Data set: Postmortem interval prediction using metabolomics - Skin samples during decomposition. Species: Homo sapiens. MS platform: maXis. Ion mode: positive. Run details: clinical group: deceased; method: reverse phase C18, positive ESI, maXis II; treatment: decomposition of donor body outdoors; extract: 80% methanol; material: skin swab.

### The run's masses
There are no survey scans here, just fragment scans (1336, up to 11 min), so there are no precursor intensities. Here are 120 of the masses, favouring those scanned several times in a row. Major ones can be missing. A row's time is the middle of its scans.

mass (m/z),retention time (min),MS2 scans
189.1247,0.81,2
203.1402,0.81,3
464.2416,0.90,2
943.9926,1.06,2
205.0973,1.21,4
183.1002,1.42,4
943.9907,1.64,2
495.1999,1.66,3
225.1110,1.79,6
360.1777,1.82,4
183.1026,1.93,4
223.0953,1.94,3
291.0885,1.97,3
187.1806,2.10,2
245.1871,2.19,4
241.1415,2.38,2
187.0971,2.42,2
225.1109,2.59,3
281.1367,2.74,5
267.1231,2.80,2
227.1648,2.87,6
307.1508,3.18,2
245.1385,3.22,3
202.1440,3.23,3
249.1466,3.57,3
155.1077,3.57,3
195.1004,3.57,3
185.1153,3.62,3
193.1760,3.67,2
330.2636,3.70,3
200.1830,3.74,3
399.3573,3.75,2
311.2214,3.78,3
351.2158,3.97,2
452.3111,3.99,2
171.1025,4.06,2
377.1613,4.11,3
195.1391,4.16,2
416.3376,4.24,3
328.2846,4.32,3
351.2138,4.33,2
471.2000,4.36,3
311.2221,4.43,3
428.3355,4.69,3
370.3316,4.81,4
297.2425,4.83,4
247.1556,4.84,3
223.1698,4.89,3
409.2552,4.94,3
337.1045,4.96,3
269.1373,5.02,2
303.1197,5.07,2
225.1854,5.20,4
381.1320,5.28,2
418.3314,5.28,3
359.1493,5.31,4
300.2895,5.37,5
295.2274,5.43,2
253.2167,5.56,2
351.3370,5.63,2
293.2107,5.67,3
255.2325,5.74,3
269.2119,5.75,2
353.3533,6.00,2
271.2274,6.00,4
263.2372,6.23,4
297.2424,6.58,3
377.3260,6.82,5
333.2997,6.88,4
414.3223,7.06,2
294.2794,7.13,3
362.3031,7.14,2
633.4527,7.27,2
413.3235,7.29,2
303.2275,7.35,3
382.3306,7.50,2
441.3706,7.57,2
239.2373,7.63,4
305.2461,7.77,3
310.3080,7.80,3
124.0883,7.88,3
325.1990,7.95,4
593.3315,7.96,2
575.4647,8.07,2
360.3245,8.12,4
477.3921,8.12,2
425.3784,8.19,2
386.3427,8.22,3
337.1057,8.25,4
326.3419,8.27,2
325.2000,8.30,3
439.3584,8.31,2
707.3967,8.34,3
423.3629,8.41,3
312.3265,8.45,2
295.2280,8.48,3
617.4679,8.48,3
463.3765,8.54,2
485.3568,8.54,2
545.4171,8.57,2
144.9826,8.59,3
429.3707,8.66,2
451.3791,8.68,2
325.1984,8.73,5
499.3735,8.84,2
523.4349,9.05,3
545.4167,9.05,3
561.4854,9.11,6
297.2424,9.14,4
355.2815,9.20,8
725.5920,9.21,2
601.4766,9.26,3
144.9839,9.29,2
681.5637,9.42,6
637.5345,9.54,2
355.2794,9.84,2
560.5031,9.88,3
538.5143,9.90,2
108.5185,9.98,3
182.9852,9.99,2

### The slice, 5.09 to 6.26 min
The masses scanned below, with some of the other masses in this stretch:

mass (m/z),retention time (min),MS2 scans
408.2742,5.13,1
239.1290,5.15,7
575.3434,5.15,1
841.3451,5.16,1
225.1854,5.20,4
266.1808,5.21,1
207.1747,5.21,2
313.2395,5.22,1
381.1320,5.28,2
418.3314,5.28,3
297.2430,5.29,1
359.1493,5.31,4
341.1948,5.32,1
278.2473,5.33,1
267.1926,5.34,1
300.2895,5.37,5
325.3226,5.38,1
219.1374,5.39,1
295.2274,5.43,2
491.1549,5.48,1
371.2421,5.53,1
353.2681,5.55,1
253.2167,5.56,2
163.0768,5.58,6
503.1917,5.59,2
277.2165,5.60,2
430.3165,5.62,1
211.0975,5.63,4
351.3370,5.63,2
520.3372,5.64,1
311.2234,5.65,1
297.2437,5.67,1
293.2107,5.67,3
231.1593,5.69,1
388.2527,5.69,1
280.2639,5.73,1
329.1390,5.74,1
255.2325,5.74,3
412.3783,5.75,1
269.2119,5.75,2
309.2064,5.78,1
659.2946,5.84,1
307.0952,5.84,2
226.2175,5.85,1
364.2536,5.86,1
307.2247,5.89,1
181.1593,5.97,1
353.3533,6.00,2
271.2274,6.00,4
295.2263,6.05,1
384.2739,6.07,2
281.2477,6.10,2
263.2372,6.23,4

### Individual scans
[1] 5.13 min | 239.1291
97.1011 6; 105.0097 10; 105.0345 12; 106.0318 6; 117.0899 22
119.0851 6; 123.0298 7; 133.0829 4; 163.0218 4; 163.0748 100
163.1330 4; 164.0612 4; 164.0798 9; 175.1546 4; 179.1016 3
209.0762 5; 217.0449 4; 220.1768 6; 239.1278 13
Ion C13H19O4+, likely [M+H]+ of C13H18O4; structure open. Estimated probability 0.95. Likely class: Benzene and substituted derivatives.
Fragment ions:
- 239.1278 C13H19O4+ (precursor)
- 163.0748 C10H11O2+ (loss of C3H8O2)
- 119.0851 C9H11+
- 117.0899 C6H13O2+
- 105.0345 C7H5O+
- 97.1011 C7H13+

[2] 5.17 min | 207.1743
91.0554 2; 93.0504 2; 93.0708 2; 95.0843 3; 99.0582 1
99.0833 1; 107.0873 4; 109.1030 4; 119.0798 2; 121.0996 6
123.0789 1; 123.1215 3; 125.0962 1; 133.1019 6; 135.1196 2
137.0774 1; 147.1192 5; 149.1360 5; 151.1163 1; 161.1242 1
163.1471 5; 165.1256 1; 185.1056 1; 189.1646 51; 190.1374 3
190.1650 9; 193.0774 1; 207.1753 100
The ion is C14H23O+. Estimated probability 1.00.
Fragment ions:
- 207.1753 C14H23O+ (precursor)
- 189.1646 C14H21+ (loss of H2O)
- 163.1471 C12H19+ (loss of C2H4O)
- 133.1019 C10H13+ (loss of C4H10O)
- 121.0996 C9H13+ (loss of C5H10O)
- 109.1030 C8H13+ (loss of C6H10O)
- 107.0873 C8H11+
- 95.0843 C7H11+
- 93.0708 C7H9+
- 91.0554 C7H7+

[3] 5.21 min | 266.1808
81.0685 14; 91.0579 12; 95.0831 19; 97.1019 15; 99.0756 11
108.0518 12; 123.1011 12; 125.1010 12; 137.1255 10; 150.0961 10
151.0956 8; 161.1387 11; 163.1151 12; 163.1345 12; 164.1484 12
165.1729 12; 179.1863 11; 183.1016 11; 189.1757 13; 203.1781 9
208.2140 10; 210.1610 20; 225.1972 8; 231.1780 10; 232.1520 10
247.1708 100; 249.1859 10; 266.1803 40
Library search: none. Formula: undetermined. Low-mass fragments fit 161.1387 C6H17N4O+.

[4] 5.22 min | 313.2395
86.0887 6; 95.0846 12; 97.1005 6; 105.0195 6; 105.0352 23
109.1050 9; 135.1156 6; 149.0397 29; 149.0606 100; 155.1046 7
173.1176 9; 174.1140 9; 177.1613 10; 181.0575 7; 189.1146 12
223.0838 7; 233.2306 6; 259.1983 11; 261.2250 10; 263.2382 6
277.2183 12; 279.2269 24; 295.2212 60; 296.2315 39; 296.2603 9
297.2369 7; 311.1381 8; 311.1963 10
Ion C18H33O4+, likely [M+H]+ of C18H32O4; structure open. A better scan would help confirm this. Estimated probability 0.90.
Fragment ions:
- 277.2183 C18H29O2+ (loss of 2 H2O)
- 173.1176 C9H17O3+
- 149.0606 C9H9O2+
- 135.1156 C10H15+
- 105.0352 C7H5O+
- 105.0195 C3H5O4+
- 97.1005 C7H13+
- 95.0846 C7H11+

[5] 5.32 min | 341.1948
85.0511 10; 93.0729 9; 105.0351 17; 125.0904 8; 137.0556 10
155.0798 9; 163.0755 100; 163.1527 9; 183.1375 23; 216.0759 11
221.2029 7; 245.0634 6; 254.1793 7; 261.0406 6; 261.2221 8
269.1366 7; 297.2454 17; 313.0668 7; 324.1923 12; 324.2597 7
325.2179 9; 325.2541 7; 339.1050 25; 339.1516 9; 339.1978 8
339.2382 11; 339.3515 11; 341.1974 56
Ion formula probably C18H29O6+. The call may need more than this one scan. Estimated probability 0.55.
Fragment ions:
- 341.1974 C18H29O6+ (precursor)
- 269.1366 C14H21O5+ (loss of C4H8O)
- 183.1375 C11H19O2+
- 163.0755 C10H11O2+
- 105.0351 C7H5O+

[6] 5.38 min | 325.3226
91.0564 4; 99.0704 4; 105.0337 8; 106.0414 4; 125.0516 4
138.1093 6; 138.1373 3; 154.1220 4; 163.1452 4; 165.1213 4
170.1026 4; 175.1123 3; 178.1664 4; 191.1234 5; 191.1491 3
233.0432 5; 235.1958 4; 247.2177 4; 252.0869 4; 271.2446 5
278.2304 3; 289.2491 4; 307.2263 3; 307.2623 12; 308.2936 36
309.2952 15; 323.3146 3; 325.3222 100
Ion formula probably C20H41N2O+. A better scan would help confirm this.

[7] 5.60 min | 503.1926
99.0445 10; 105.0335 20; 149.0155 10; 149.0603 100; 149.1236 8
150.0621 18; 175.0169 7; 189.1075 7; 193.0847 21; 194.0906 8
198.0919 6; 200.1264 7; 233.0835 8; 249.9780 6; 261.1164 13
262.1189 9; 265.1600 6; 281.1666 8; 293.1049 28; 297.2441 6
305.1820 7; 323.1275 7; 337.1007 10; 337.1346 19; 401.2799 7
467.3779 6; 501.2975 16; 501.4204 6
Ion C26H31O10+, likely [M+H]+ of C26H30O10; structure open. A better scan would help confirm this. Estimated probability 0.92.
Fragment ions:
- 323.1275 C20H19O4+
- 293.1049 C15H17O6+
- 265.1600 C19H21O+
- 233.0835 C13H13O4+
- 193.0847 C11H13O3+
- 149.0603 C9H9O2+
- 105.0335 C7H5O+
- 99.0445 C5H7O2+
Possible structures for C26H30O10 [M+H]+ (probability):
- O=C(CCC(=O)OCCOCCOC(=O)c1ccccc1)OCCOCCOC(=O)c1ccccc1 (in silico), p=20%
- other, p=80%

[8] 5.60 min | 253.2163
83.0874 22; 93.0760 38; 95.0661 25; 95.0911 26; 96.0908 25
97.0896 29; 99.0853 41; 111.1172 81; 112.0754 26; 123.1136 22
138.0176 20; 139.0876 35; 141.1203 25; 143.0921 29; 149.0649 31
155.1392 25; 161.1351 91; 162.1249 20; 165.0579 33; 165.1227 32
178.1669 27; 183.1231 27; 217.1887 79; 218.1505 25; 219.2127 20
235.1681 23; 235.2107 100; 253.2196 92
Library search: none. Formula: undetermined. Low-mass fragments fit 111.1172 C8H15+.

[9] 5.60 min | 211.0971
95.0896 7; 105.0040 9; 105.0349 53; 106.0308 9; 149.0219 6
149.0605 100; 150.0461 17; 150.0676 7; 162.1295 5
[M+H]+ of C11H14O4, probably 2-(2-Hydroxyethoxy)ethyl benzoate, O=C(OCCOCCO)c1ccccc1. Estimated probability 0.73. Likely class: Benzene and substituted derivatives.
Fragment ions:
- 149.0605 C9H9O2+ (piece *CCOC(=O)c1ccccc1)
- 149.0219 C8H5O3+
- 105.0349 C7H5O+ benzoyl
Possible structures for C11H14O4 [M+H]+ (probability):
- 2-(2-Hydroxyethoxy)ethyl benzoate, O=C(OCCOCCO)c1ccccc1, p=73%
- other, p=27%

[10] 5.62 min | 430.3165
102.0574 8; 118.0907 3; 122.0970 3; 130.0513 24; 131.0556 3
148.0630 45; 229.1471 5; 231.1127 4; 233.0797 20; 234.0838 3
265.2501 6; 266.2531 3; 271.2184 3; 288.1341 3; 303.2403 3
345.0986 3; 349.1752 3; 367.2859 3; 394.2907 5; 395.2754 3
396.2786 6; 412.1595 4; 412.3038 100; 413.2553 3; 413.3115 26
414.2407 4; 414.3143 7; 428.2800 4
Ion C23H44NO6+, likely [M+H]+ of C23H43NO6; structure open. Estimated probability 0.94. Likely class: Carboxylic acids and derivatives.
Fragment ions:
- 412.3038 C23H42NO5+ (loss of H2O)
- 396.2786 C22H38NO5+
- 265.2501 C18H33O+
- 130.0513 C5H8NO3+

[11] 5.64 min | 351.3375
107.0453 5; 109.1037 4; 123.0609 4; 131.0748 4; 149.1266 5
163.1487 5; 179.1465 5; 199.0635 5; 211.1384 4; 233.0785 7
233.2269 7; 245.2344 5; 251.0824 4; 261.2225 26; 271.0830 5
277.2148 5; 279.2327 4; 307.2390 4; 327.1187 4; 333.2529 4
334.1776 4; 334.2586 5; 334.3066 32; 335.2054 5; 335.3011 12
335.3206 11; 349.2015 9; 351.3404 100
The ion is C22H43N2O+. A better scan would help confirm this.

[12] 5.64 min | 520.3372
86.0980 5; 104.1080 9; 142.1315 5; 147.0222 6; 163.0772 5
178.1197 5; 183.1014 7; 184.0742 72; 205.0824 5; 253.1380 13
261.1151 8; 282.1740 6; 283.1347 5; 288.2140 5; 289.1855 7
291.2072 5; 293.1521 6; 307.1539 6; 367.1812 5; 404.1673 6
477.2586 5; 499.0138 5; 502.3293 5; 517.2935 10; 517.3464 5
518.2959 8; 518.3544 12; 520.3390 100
Level 3: LPC 18:2 | C26H50NO7P | [M+H]+.
Fragment ions:
- 520.3390 C26H51NO7P+ (precursor)
- 502.3293 C26H49NO6P+ (loss of H2O)
- 293.1521 C13H26O5P+
- 291.2072 C15H32O3P+
- 288.2140 C15H30NO4+
- 283.1347 C18H19O3+
- 183.1014 C10H15O3+
- 163.0772 C10H11O2+
- 104.1080 C5H14NO+
- 86.0980 C5H12N+

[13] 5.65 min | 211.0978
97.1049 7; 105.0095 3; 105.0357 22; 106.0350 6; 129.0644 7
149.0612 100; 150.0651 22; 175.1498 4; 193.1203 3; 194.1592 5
[M+H]+ of C11H14O4, probably 2-(2-Hydroxyethoxy)ethyl benzoate, O=C(OCCOCCO)c1ccccc1. Estimated probability 0.75. Likely class: Benzene and substituted derivatives. A better scan would help confirm this.
Fragment ions:
- 149.0612 C9H9O2+ (piece *CCOC(=O)c1ccccc1)
Possible structures for C11H14O4 [M+H]+ (probability):
- 2-(2-Hydroxyethoxy)ethyl benzoate, O=C(OCCOCCO)c1ccccc1, p=75%
- other, p=25%

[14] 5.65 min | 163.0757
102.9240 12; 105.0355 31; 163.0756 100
The ion is C10H11O2+. A better scan would help confirm this.

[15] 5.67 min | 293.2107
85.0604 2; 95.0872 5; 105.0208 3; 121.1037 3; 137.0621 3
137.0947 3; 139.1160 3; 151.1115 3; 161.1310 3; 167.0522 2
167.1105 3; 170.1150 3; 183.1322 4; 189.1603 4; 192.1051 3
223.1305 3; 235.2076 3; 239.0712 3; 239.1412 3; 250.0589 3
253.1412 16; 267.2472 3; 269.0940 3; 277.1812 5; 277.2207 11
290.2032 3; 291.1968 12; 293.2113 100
Ion formula probably C18H29O3+. A better scan would help confirm this.

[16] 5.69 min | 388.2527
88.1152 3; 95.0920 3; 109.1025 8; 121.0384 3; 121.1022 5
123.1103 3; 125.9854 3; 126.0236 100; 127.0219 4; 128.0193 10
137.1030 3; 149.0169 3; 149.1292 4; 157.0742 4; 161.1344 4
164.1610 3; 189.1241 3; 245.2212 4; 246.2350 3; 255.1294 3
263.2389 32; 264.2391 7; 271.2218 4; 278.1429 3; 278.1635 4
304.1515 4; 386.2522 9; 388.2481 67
Ion formula probably C20H38NO4S+. Estimated probability 0.60. Likely class: Fatty Acyls.
Fragment ions:
- 388.2481 C20H38NO4S+ (precursor)
- 263.2389 C18H31O+
- 161.1344 C9H21S+
- 127.0219 C6H7OS+
- 126.0236 C2H8NO3S+
- 121.1022 C9H13+
- 109.1025 C8H13+

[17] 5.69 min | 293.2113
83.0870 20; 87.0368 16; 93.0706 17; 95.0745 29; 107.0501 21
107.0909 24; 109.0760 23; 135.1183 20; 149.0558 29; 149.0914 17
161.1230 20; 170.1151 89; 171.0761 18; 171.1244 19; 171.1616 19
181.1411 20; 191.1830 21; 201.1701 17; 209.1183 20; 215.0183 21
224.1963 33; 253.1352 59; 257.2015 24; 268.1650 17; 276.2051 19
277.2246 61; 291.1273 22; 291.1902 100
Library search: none. Formula: undetermined. Low-mass fragments fit 135.1183 C10H15+, 93.0706 C7H9+, 83.0870 C6H11+.

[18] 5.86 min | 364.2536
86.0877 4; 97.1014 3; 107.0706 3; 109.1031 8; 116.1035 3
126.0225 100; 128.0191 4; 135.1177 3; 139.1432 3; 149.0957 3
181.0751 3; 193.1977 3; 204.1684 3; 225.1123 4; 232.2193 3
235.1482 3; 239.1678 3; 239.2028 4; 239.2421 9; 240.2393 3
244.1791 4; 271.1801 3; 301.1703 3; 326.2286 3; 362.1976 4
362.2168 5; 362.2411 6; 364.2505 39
[M+H]+ of C18H37NO4S; a weak lead is Tau-C16:0, CCCCCCCCCCCCCCCC(=O)NCCS(=O)(=O)O or something close to it. Estimated probability 0.64. Likely class: Fatty Acyls.
Fragment ions:
- 364.2505 C18H38NO4S+ (precursor)
- 239.2028 C15H27O2+
- 126.0225 C2H8NO3S+
Possible structures for C18H37NO4S [M+H]+ (probability):
- Tau-C16:0, CCCCCCCCCCCCCCCC(=O)NCCS(=O)(=O)O, p=19%
- other, p=81%

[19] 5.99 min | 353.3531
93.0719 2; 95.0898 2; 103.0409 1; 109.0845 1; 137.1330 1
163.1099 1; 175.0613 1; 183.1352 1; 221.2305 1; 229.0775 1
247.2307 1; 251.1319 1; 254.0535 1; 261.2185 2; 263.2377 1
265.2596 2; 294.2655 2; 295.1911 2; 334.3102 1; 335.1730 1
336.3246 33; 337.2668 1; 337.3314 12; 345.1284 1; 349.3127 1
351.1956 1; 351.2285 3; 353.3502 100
Ion C22H45N2O+, likely [M+H]+ of C22H44N2O; structure open. Estimated probability 0.97.
Fragment ions:
- 353.3502 C22H45N2O+ (precursor)
- 336.3246 C22H42NO+ (loss of NH3)

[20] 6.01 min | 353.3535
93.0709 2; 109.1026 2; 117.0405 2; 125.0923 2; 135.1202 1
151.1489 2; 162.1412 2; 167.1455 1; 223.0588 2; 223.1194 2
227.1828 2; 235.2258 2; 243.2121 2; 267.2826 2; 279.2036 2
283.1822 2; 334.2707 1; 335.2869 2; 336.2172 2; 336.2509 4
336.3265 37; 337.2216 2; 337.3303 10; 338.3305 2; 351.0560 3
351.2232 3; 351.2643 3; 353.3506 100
Ion C22H45N2O+, likely [M+H]+ of C22H44N2O; structure open. Estimated probability 0.96.
Fragment ions:
- 353.3506 C22H45N2O+ (precursor)
- 336.3265 C22H42NO+ (loss of NH3)
- 267.2826 C17H35N2+ (loss of C5H10O)
- 151.1489 C11H19+
- 109.1026 C8H13+
- 93.0709 C7H9+

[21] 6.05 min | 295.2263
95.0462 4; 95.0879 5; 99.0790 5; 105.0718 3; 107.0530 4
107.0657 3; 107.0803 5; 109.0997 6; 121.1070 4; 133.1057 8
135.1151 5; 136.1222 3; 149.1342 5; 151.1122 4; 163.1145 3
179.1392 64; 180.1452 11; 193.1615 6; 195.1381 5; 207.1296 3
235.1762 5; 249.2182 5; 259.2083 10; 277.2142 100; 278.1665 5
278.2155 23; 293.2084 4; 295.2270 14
Ion C18H31O3+, likely [M+H]+ of C18H30O3; structure open. Estimated probability 0.98.
Fragment ions:
- 295.2270 C18H31O3+ (precursor)
- 277.2142 C18H29O2+ (loss of H2O)
- 259.2083 C18H27O+ (loss of 2 H2O)
- 195.1381 C12H19O2+
- 149.1342 C11H17+
- 109.0997 C8H13+
- 99.0790 C6H11O+

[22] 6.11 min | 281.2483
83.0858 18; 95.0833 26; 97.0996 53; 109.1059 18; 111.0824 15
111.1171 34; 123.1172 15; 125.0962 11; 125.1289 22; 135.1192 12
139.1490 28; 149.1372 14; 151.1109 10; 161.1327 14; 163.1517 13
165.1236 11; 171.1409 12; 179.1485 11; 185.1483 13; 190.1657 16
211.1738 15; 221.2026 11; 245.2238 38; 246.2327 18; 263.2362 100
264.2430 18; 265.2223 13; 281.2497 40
The ion is C18H33O2+. Estimated probability 0.98.
Fragment ions:
- 281.2497 C18H33O2+ (precursor)
- 263.2362 C18H31O+ (loss of H2O)
- 245.2238 C18H29+ (loss of 2 H2O)
- 151.1109 C10H15O+
- 139.1490 C10H19+
- 125.0962 C8H13O+
- 123.1172 C9H15+
- 111.1171 C8H15+
- 97.0996 C7H13+
- 83.0858 C6H11+

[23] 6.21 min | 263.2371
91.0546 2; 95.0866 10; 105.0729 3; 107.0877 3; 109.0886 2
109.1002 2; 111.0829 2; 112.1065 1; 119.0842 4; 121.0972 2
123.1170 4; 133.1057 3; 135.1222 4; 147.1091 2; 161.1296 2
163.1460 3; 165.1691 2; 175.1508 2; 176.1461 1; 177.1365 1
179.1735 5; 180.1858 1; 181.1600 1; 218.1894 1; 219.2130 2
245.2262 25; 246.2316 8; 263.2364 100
The ion is C18H31O+. Estimated probability 0.96.
Fragment ions:
- 263.2364 C18H31O+ (precursor)
- 245.2262 C18H29+ (loss of H2O)
- 219.2130 C16H27+ (loss of C2H4O)
- 181.1600 C12H21O+ (loss of C6H10)
- 123.1170 C9H15+
- 119.0842 C9H11+
- 109.1002 C8H13+
- 95.0866 C7H11+
- 91.0546 C7H7+

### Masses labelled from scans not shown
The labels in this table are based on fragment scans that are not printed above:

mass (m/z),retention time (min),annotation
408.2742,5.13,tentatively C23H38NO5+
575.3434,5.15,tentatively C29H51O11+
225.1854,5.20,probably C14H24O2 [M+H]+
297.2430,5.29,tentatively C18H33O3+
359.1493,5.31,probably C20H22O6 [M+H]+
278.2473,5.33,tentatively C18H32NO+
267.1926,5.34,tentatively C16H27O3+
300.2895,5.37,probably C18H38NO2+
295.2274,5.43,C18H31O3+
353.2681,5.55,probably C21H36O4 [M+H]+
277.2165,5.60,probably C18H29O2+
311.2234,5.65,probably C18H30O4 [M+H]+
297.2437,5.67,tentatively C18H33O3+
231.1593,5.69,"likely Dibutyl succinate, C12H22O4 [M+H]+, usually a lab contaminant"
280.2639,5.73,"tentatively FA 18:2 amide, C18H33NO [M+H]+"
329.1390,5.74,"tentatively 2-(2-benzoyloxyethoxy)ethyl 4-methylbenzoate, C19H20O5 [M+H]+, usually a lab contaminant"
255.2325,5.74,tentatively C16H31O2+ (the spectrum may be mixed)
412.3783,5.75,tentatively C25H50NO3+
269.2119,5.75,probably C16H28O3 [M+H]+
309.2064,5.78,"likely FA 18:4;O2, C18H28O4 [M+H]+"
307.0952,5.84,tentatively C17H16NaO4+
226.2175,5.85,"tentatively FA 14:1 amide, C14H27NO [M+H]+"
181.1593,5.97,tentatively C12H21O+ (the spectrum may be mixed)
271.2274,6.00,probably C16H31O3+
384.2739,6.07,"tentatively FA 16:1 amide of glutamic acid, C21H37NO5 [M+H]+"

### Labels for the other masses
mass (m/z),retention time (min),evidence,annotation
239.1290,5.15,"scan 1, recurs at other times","probably C13H18O4 [M+H]+ (perhaps background, or a peak's tail)"
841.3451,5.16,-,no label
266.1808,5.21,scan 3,no label
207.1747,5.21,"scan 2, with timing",probably [M+H-H2O]+ of the molecule that gives 225.1854 (C14H24O2)
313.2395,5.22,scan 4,probably C18H32O4 [M+H]+
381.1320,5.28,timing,probably [M+Na]+ of the molecule that gives 359.1493 (C20H22O6)
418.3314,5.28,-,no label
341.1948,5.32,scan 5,tentatively C18H29O6+
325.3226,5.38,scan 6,tentatively C20H41N2O+
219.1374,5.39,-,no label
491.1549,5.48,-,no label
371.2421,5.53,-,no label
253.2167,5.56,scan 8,no label
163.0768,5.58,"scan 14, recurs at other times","probably C10H11O2+ (perhaps background, or a peak's tail)"
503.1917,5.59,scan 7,probably C26H30O10 [M+H]+
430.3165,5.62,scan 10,probably C23H43NO6 [M+H]+
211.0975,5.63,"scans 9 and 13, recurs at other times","likely 2-(2-Hydroxyethoxy)ethyl benzoate, C11H14O4 [M+H]+, usually a lab contaminant (perhaps background, or a peak's tail)"
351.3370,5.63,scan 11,probably C22H43N2O+
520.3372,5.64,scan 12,"LPC 18:2, C26H50NO7P [M+H]+"
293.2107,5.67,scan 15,tentatively C18H29O3+
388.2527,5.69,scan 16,tentatively C20H38NO4S+
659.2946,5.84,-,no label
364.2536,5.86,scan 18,"tentatively Tau-C16:0 or an isomer, C18H37NO4S [M+H]+"
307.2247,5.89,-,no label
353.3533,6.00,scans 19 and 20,probably C22H44N2O [M+H]+
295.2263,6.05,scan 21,probably C18H30O3 [M+H]+
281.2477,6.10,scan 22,C18H33O2+
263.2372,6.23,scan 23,C18H31O+

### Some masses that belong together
- At 5.20 min, 2 masses probably come from one molecule, C14H24O2: 225.1854 [M+H]+ and 207.1747 [M+H-H2O]+.
- At 5.31 min, 2 masses probably come from one molecule, C20H22O6: 359.1493 [M+H]+ and 381.1320 [M+Na]+.